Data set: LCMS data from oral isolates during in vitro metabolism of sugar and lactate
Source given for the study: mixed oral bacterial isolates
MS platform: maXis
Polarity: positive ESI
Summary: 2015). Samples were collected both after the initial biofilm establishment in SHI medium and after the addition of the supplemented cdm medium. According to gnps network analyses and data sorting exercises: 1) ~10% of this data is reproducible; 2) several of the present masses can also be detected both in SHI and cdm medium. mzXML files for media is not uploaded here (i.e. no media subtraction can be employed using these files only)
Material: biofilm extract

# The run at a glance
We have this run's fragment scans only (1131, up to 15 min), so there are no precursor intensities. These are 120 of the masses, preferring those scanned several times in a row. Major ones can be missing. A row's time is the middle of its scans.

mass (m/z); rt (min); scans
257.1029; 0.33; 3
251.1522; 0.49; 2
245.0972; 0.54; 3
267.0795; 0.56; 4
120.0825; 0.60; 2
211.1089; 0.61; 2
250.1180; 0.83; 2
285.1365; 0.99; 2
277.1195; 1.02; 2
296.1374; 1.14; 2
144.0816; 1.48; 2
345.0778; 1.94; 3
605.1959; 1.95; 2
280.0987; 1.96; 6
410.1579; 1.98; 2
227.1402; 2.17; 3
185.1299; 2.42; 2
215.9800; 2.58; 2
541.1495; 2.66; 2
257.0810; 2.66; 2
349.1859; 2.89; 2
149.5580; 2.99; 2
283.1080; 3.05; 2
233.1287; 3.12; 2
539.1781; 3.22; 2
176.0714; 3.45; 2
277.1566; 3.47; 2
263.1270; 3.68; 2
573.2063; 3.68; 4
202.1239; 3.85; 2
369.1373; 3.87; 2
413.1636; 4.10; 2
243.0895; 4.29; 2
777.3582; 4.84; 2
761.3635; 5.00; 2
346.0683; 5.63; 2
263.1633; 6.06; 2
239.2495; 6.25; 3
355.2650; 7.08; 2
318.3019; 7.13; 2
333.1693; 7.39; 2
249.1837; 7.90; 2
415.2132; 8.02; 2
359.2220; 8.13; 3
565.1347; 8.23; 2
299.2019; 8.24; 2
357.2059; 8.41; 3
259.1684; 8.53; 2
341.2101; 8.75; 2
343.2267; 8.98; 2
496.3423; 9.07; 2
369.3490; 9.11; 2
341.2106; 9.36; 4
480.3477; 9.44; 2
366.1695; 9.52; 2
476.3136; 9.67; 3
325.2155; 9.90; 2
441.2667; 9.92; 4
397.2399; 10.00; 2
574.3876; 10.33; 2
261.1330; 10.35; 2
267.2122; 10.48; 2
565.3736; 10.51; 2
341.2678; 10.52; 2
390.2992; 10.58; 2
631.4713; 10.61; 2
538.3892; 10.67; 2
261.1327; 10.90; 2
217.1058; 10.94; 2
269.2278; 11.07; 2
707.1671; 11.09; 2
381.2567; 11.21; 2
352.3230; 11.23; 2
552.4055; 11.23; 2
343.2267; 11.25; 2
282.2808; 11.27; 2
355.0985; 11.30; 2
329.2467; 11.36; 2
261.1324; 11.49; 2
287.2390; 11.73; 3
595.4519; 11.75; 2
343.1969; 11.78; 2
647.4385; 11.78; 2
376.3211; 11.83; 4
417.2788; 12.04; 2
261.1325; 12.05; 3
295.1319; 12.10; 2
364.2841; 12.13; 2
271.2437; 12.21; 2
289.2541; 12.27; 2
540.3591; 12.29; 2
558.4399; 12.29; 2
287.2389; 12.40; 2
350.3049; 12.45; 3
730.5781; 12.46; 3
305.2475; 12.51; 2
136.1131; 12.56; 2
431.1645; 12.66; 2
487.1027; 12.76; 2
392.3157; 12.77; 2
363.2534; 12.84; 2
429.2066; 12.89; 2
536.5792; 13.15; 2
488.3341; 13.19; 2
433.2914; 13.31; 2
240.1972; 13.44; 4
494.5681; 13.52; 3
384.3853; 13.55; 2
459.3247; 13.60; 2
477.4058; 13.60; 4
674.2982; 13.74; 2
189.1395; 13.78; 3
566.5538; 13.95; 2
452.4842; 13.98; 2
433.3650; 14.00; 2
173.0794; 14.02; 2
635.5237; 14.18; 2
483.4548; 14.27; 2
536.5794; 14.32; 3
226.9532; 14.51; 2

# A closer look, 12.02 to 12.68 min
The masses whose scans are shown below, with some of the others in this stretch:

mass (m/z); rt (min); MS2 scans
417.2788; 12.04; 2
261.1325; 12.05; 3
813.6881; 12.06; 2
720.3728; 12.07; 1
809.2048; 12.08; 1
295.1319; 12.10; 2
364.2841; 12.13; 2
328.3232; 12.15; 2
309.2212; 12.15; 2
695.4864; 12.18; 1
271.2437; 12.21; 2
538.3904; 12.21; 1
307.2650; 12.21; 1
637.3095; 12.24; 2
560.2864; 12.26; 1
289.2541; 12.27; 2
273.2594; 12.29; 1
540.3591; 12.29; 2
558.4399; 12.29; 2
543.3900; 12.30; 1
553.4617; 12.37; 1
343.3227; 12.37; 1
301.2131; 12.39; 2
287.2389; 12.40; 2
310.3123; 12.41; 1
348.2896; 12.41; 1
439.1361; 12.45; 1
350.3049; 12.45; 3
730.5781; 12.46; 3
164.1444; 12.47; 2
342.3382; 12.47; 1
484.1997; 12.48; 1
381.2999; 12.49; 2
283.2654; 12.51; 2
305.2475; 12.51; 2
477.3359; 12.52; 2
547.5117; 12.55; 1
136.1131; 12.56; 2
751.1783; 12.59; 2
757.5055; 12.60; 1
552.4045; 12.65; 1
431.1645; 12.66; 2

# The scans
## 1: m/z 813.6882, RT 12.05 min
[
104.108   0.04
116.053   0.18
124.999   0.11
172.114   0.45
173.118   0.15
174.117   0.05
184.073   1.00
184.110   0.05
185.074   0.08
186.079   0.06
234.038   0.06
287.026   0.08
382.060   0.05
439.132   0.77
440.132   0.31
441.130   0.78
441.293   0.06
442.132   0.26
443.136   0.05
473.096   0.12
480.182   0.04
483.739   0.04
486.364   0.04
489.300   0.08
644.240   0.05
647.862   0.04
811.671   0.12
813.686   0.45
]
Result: Lipid: SM 42:2;O2 (C47H93N2O6P, [M+H]+).
Assigned peaks: 104.108 C5H14NO+; 184.073 C5H15NO4P+; 813.686 precursor

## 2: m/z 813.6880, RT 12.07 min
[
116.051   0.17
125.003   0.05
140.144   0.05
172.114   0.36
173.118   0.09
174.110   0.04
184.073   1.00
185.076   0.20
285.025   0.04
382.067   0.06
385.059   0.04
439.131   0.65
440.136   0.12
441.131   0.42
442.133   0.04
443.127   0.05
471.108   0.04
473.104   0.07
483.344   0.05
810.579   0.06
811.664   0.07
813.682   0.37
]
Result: Level 3: SM 42:2;O2 | C47H93N2O6P | [M+H]+.
Assigned peaks: 140.144 C9H18N+; 174.110 C8H16NO3+; 184.073 C5H15NO4P+; 813.682 precursor

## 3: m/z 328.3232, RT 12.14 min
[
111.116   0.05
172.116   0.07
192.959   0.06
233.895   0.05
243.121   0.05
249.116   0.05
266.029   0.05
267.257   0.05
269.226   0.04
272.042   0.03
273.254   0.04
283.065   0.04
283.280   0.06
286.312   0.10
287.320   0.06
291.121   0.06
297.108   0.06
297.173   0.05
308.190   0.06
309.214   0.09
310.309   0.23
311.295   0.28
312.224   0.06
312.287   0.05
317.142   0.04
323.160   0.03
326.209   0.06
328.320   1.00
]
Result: Composition C20H42NO2+; not identified further.

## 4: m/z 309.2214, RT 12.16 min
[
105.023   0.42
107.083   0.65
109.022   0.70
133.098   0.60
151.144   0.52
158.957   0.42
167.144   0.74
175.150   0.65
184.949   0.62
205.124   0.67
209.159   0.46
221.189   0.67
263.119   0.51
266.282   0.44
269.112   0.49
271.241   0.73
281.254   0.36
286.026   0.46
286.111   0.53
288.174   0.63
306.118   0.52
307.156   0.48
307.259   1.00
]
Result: Composition C20H30NaO+; not identified further. Another ion of the same compound would help confirm this.

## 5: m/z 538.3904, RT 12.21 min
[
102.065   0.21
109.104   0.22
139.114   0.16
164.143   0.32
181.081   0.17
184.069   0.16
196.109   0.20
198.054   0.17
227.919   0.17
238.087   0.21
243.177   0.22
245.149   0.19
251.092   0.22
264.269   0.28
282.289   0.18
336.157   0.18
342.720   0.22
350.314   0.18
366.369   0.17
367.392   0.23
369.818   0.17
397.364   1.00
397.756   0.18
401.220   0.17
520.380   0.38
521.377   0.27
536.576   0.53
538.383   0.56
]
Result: Precursor ion composition C27H57NO7P+; no structure assigned.
Assigned peaks: 164.143 C11H18N+; 196.109 C7H19NO3P+; 264.269 C18H34N+; 366.369 C24H48NO+; 367.392 C25H51O+; 397.364 C25H49O3+; 520.380 C27H55NO6P+; 538.383 precursor

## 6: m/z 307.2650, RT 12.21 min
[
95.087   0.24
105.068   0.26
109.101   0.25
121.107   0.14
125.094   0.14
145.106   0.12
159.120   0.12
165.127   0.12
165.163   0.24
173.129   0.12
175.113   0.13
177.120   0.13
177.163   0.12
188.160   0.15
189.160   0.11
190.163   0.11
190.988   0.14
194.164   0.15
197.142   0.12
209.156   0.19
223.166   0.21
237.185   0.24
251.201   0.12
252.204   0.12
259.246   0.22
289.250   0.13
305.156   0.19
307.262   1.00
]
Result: Best ion formula, uncertain: C20H35O2+.

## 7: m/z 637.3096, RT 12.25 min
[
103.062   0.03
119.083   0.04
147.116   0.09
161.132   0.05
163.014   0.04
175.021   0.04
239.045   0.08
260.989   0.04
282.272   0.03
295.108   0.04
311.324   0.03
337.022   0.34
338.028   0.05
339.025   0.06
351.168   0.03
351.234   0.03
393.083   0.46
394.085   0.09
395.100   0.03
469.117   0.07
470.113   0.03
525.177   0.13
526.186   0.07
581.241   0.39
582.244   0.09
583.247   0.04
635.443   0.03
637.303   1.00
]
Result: Best ion formula, uncertain: C33H51O8P2+.
Chance of each structure for C33H50O8P2 [M+H]+: 47% CC(C)(C)c1ccc(OP2(=O)OCC3(CO2)COP(=O)(Oc2ccc(C(C)(C)C)cc2C(C)(C)C)OC3)c(C(C)(C)C)c1; 53% something else
Assigned peaks: 147.116 C11H15+; 161.132 C12H17+; 163.014 C5H8O4P+; 260.989 C5H11O8P2+; 393.083 C15H23O8P2+; 395.100 C15H25O8P2+; 469.117 C21H27O8P2+; 525.177 C25H35O8P2+; 581.241 C29H43O8P2+; 637.303 precursor

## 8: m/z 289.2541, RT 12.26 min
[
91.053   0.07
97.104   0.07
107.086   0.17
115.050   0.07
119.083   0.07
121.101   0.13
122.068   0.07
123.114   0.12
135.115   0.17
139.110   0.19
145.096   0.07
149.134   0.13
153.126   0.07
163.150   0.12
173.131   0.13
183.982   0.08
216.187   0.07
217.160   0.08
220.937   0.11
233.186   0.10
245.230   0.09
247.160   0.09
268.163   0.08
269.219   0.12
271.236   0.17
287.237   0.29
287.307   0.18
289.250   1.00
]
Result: Composition C20H33O+; not identified further.

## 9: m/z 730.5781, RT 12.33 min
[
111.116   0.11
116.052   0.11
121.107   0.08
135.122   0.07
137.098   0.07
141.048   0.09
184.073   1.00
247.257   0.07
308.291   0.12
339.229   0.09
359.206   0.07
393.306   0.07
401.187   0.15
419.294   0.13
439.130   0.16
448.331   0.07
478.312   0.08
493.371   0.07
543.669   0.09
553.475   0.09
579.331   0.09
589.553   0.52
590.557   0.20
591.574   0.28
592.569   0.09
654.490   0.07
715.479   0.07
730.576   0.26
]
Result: Best ion formula, uncertain: C41H81NO7P+. Likely class: Glycerophospholipids.
Assigned peaks: 111.116 C8H15+; 137.098 C9H13O+; 308.291 C20H38NO+; 553.475 C34H66O3P+; 589.553 C39H73O3+; 591.574 C39H75O3+; 592.569 C38H74NO3+; 730.576 precursor

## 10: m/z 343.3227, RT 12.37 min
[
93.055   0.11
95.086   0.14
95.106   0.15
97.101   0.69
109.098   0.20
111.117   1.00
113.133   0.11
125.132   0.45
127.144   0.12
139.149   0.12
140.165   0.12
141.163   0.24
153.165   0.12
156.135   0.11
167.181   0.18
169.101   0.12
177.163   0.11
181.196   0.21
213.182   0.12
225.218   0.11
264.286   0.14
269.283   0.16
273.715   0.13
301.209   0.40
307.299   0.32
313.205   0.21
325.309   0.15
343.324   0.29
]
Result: Composition C21H43O3+; not identified further.
Assigned peaks: 93.055 C3H9O3+; 95.086 C7H11+; 97.101 C7H13+; 111.117 C8H15+; 113.133 C8H17+; 125.132 C9H17+; 139.149 C10H19+; 141.163 C10H21+; 153.165 C11H21+; 177.163 C13H21+; 181.196 C13H25+; 213.182 C13H25O2+; 269.283 C18H37O+; 307.299 C21H39O+; 325.309 C21H41O2+; 343.324 precursor

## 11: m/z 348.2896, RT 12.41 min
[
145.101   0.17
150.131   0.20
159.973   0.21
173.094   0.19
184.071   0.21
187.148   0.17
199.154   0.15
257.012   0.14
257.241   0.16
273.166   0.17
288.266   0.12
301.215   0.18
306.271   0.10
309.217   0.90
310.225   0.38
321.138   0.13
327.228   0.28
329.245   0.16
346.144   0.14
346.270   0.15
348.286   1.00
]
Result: Best ion formula, uncertain: C20H39NNaO2+. Another ion of the same compound would help confirm this. Much of the strong signal is not assigned to this ion.

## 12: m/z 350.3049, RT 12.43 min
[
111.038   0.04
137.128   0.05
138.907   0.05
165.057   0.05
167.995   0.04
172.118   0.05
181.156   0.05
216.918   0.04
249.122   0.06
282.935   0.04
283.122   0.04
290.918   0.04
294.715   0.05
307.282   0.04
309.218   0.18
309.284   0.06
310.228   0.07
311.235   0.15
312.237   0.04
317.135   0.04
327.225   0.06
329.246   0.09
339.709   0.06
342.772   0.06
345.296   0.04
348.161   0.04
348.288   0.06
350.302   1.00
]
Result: Best ion formula, uncertain: C22H40NO2+. This scan alone may not settle the call.

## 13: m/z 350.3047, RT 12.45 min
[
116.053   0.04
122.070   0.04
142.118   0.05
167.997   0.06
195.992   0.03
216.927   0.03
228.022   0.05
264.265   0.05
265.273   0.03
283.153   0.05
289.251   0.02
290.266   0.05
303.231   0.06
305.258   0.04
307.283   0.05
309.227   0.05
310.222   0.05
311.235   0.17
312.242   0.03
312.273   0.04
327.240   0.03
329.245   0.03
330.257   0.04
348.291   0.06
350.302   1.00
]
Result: Best ion formula, uncertain: C22H40NO2+. This scan alone may not settle the call.

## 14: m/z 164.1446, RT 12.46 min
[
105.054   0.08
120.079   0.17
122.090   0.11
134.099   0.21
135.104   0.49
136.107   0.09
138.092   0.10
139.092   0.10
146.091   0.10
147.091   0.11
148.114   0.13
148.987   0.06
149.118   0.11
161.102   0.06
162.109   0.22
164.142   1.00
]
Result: Likely formula C11H17N ([M+H]+, ion C11H18N+).

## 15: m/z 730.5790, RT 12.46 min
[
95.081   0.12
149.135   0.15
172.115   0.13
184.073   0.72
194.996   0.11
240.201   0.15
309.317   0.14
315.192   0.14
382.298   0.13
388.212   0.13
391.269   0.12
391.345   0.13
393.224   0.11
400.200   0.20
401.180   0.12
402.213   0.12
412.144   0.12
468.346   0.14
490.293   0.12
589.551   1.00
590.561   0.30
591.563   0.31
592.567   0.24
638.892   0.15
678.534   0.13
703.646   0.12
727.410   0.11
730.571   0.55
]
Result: Best ion formula, uncertain: C41H81NO7P+. Likely class: Glycerophospholipids.
Assigned peaks: 184.073 C5H15NO4P+; 309.317 C21H41O+; 468.346 C23H51NO6P+; 490.293 C24H45NO7P+; 589.551 C39H73O3+; 590.561 C35H77NO3P+; 592.567 C38H74NO3+; 730.571 precursor

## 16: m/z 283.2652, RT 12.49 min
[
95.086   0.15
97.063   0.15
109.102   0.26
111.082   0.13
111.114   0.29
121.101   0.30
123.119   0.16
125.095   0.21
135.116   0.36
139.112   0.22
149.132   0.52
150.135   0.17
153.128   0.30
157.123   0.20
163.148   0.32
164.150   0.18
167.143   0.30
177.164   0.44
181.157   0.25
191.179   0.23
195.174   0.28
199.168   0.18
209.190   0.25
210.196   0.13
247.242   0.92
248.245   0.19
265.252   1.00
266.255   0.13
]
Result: Composition C18H35O2+; not identified further.
Assigned peaks: 95.086 C7H11+; 97.063 C6H9O+; 109.102 C8H13+; 121.101 C9H13+; 125.095 C8H13O+; 135.116 C10H15+; 139.112 C9H15O+; 149.132 C11H17+; 153.128 C10H17O+; 157.123 C9H17O2+; 167.143 C11H19O+; 181.157 C12H21O+; 195.174 C13H23O+; 199.168 C12H23O2+; 209.190 C14H25O+; 247.242 C18H31+; 265.252 C18H33O+

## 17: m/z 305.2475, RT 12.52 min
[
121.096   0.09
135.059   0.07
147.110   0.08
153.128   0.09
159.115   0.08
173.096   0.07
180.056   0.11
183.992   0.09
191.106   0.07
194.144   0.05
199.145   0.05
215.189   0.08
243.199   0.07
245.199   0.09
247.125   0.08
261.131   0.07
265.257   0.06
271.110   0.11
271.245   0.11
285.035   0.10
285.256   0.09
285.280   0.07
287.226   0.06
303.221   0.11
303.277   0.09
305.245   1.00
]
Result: Composition C18H34NaO2+; not identified further. Another ion of the same compound would help confirm this.

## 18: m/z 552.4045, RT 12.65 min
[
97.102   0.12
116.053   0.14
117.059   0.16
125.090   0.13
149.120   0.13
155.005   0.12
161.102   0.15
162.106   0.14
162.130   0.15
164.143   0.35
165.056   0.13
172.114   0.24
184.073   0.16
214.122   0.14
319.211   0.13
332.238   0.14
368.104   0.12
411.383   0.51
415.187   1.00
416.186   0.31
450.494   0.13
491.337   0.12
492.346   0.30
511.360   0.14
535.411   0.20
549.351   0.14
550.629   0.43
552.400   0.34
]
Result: Best ion formula, uncertain: C28H59NO7P+. This scan alone may not settle the call.

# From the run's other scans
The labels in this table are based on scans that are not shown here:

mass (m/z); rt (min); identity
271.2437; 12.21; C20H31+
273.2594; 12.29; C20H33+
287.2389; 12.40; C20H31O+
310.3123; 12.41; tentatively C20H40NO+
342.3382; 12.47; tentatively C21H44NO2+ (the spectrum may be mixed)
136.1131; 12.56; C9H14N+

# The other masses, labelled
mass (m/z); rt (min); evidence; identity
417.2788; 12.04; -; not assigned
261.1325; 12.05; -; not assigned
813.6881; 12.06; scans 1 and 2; SM 42:2;O2, C47H93N2O6P [M+H]+
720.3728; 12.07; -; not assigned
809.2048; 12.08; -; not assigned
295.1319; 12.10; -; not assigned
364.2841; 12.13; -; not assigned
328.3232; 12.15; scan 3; probably C20H42NO2+
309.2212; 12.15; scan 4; probably C20H30NaO+
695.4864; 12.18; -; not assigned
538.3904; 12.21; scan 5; C27H57NO7P+
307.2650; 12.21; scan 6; tentatively C20H35O2+
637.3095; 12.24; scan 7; tentatively C33H51O8P2+
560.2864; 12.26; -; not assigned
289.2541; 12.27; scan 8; probably C20H33O+
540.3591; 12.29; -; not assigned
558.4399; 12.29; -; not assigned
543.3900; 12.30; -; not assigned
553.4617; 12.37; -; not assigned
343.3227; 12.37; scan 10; C21H43O3+
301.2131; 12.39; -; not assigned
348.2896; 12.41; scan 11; tentatively C20H39NNaO2+ (the spectrum may be mixed)
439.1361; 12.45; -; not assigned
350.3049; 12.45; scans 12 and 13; tentatively C22H40NO2+
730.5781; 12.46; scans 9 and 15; tentatively C41H81NO7P+
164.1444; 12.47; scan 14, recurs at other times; probably C11H17N [M+H]+ (perhaps background, or a peak's tail)
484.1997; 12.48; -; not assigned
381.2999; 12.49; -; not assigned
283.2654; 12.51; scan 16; C18H35O2+
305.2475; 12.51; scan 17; probably C18H34NaO2+
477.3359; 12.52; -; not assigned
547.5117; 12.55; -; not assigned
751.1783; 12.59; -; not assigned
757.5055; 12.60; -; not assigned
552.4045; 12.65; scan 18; tentatively C28H59NO7P+
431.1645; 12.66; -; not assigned